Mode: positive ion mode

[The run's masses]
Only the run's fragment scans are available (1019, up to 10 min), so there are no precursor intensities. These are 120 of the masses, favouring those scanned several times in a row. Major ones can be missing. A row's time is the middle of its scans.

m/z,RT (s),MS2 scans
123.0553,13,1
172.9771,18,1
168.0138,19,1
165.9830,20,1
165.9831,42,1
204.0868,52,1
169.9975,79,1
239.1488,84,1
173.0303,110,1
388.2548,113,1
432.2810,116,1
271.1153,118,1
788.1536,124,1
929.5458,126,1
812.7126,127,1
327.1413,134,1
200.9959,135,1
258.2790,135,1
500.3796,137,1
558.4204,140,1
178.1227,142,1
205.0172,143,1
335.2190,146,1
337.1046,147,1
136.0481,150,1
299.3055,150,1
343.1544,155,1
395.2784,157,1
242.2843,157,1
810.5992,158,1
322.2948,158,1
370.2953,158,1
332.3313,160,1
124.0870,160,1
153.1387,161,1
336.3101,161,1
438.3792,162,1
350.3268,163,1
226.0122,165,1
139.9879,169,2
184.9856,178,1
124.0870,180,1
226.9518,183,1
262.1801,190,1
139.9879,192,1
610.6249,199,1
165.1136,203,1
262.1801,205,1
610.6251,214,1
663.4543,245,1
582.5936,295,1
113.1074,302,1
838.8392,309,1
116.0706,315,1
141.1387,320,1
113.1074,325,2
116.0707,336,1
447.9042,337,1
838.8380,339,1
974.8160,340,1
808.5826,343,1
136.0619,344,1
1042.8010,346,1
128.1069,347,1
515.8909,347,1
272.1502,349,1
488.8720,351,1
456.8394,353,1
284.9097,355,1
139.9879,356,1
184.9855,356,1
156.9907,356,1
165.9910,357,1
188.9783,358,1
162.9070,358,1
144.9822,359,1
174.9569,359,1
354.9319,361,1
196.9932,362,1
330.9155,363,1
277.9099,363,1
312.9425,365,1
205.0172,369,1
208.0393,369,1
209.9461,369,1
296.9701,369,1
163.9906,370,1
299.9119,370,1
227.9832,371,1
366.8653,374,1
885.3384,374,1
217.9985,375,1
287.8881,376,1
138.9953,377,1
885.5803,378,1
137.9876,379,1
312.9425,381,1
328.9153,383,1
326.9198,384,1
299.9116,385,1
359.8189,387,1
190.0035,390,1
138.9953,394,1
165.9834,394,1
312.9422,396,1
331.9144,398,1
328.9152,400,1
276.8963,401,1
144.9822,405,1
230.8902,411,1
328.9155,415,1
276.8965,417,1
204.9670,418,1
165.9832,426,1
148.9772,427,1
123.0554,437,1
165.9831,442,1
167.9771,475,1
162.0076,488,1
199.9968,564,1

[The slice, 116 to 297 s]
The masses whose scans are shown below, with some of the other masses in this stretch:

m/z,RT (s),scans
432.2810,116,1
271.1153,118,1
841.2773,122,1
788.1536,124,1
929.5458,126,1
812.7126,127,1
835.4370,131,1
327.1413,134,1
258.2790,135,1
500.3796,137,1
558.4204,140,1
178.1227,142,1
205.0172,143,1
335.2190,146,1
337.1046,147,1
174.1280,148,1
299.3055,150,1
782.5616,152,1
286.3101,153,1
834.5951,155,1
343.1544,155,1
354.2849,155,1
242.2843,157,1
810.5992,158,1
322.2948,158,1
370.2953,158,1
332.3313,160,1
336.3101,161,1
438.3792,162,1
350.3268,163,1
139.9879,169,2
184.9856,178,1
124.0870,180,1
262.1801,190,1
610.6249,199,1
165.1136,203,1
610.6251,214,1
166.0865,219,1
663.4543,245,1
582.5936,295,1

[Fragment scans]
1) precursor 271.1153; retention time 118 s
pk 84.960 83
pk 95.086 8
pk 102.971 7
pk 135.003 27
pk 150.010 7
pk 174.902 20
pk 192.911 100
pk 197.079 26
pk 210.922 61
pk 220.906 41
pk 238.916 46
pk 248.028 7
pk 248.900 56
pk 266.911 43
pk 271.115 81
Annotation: Likely inorganic or metal-containing ion. (p = 0.80)

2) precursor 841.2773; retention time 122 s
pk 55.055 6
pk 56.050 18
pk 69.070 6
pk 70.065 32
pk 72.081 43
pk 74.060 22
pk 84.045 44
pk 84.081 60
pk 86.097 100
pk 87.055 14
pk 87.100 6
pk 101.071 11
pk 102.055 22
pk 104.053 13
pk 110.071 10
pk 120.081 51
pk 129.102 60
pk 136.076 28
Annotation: Unknown.

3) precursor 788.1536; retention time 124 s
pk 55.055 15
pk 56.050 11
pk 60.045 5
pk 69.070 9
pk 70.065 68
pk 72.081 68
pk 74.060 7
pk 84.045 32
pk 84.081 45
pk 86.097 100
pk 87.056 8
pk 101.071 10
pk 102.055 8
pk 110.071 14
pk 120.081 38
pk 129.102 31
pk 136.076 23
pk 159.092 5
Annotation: Unassigned.

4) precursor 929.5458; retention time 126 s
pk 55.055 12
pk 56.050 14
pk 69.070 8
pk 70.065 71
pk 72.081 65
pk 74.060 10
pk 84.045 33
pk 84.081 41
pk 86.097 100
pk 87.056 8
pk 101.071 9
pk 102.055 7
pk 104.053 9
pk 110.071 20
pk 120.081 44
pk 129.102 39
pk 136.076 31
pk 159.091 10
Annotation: Not annotated.

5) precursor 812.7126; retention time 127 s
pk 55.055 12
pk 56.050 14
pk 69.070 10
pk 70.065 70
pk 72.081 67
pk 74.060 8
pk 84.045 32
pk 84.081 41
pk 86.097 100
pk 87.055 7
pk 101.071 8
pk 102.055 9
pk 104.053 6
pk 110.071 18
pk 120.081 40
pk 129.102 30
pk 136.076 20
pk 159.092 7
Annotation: No annotation.

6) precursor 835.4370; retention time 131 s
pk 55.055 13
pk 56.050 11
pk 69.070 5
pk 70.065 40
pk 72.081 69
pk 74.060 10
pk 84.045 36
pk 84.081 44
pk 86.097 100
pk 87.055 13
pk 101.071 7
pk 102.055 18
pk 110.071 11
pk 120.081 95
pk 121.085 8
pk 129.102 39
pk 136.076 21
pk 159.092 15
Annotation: Not annotated.

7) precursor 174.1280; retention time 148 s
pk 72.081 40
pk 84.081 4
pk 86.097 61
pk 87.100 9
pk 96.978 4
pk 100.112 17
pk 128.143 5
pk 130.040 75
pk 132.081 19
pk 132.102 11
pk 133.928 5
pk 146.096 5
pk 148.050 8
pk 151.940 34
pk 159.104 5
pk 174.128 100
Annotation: The ion is C12H16N+.

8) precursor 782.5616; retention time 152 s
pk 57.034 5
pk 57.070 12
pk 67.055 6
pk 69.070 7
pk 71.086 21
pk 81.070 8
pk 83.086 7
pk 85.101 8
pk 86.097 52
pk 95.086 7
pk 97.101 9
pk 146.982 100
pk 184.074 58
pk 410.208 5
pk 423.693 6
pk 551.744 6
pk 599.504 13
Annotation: Ion C42H82NNaO8P+, likely [M+Na]+ of C42H82NO8P; structure open. (p = 0.73).
Peak assignments:
57.034 C3H5O+
57.070 C4H9+
67.055 C5H7+
69.070 C5H9+
71.086 C5H11+
81.070 C6H9+
83.086 C6H11+
85.101 C6H13+
86.097 C5H12N+
95.086 C7H11+
97.101 C7H13+
146.982 C2H5NaO4P+

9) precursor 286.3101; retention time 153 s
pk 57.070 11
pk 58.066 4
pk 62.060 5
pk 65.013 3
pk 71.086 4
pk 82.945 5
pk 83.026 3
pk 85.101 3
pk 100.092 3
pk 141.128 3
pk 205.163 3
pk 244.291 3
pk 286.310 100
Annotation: Ion C18H40NO+, likely [M+H]+ of C18H39NO; structure open. (p = 0.70).
Peak assignments:
57.070 C4H9+
58.066 C3H8N+
62.060 C2H8NO+
71.086 C5H11+
85.101 C6H13+
141.128 C9H17O+
286.310 C18H40NO+ (precursor)

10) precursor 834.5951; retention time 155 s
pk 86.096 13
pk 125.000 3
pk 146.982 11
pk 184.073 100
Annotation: A weak lead: PC 40:7, C48H82NO8P, [M+H]+. The selected precursor is its M+2 isotope peak. (p = 0.65)

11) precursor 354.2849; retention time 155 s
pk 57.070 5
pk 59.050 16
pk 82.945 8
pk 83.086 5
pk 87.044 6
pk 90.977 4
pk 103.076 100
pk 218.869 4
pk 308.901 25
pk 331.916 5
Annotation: Ion C17H40NO6+, likely [M+NH4]+ of C17H36O6; structure open. (p = 0.84).
Ranked candidates for C17H36O6 [M+NH4]+:
CCCCCCOCCOCCOCCOCCOCCOC 15%
something else 85%
Peak assignments:
57.070 C4H9+
59.050 C3H7O+
83.086 C6H11+
87.044 C4H7O2+
103.076 C5H11O2+

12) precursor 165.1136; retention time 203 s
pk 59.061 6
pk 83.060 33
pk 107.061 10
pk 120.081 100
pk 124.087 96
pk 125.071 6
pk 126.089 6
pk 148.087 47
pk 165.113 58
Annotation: The ion is C8H13N4+. (p = 1.00).
Peak assignments:
59.061 C2H7N2+
83.060 C4H7N2+ loss of C4H6N2
107.061 C6H7N2+ loss of C2H6N2
124.087 C6H10N3+ loss of C2H3N
148.087 C8H10N3+ loss of NH3
165.113 C8H13N4+ (precursor)

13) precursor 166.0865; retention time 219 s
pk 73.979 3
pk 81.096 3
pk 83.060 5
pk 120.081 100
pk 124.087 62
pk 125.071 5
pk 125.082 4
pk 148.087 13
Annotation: Tentatively Phenylalanine, NC(Cc1ccccc1)C(=O)O or a related isomer (C9H11NO2, [M+H]+). (p = 0.68).
Ranked candidates for C9H11NO2 [M+H]+:
Phenylalanine, NC(Cc1ccccc1)C(=O)O 45%
something else 55%
Peak assignments:
120.081 C8H10N+ loss of CH2O2

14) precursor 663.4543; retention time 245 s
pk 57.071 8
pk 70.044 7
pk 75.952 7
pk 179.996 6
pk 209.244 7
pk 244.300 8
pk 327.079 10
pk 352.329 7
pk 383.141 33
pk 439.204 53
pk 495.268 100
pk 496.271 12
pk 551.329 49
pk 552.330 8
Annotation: [M+H]+ of C42H63O4P, probably Tris(2,4-di-tert-butylphenyl)phosphate, CC(C)(C)c1ccc(OP(=O)(Oc2ccc(C(C)(C)C)cc2C(C)(C)C)Oc2ccc(C(C)(C)C)cc2C(C)(C)C)c(C(C)(C)C)c1. (p = 0.80).
Ranked candidates for C42H63O4P [M+H]+:
Tris(2,4-di-tert-butylphenyl)phosphate, CC(C)(C)c1ccc(OP(=O)(Oc2ccc(C(C)(C)C)cc2C(C)(C)C)Oc2ccc(C(C)(C)C)cc2C(C)(C)C)c(C(C)(C)C)c1 80%
something else 20%
Peak assignments:
57.071 C4H9+ from *C(C)(C)C
327.079 C18H16O4P+
383.141 C22H24O4P+
439.204 C26H32O4P+
495.268 C30H40O4P+
551.329 C34H48O4P+

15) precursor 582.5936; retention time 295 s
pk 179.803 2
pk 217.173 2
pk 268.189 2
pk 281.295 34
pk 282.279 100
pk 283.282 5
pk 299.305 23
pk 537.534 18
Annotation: Tentatively N-[2-(hexadecanoylamino)ethyl]octadecanamide, CCCCCCCCCCCCCCCCCC(=O)NCCNC(=O)CCCCCCCCCCCCCCC or a related isomer (C36H72N2O2, [M+NH4]+). (p = 0.65).
Peak assignments:
281.295 C18H37N2+
282.279 C18H36NO+
299.305 C18H39N2O+
537.534 C34H69N2O2+ loss of C2H7N

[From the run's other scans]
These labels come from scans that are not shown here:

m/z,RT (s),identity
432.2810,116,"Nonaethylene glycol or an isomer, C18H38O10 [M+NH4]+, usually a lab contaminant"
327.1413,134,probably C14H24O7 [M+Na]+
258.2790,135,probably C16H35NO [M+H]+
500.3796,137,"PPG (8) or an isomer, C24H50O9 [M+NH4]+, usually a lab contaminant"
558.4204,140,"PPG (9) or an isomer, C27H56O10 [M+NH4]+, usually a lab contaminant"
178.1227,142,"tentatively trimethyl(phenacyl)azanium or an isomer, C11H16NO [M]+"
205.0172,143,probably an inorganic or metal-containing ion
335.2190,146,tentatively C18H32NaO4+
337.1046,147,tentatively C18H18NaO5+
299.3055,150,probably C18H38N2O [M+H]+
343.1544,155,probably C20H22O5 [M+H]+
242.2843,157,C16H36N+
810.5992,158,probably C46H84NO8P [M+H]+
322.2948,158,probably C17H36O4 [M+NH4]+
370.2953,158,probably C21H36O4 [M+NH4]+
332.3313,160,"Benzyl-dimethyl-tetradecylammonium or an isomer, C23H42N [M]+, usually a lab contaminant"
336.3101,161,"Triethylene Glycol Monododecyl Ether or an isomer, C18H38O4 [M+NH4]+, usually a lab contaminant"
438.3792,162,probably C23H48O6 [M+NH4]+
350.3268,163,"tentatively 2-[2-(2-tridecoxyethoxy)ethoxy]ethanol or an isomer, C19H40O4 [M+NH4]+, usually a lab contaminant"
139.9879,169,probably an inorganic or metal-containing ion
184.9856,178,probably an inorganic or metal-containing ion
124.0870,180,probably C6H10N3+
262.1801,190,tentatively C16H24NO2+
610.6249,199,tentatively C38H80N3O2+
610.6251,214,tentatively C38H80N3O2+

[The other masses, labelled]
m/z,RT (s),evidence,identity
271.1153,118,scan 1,probably an inorganic or metal-containing ion
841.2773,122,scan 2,unknown
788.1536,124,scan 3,unknown
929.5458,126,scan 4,unknown
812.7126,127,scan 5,unknown
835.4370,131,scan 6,unknown
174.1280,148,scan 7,probably C12H16N+
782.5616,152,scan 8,probably C42H82NO8P [M+Na]+
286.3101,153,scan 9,probably C18H39NO [M+H]+
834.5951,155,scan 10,perhaps an isotope peak of C48H83NO8P+
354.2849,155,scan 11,probably C17H36O6 [M+NH4]+
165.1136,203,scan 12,C8H13N4+
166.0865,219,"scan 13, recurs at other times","tentatively Phenylalanine or an isomer, C9H11NO2 [M+H]+ (perhaps background, or a peak's tail)"
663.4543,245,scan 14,"likely Tris(2,4-di-tert-butylphenyl)phosphate, C42H63O4P [M+H]+, usually a lab contaminant"
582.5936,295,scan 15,"tentatively N-[2-(hexadecanoylamino)ethyl]octadecanamide or an isomer, C36H72N2O2 [M+NH4]+, usually a lab contaminant"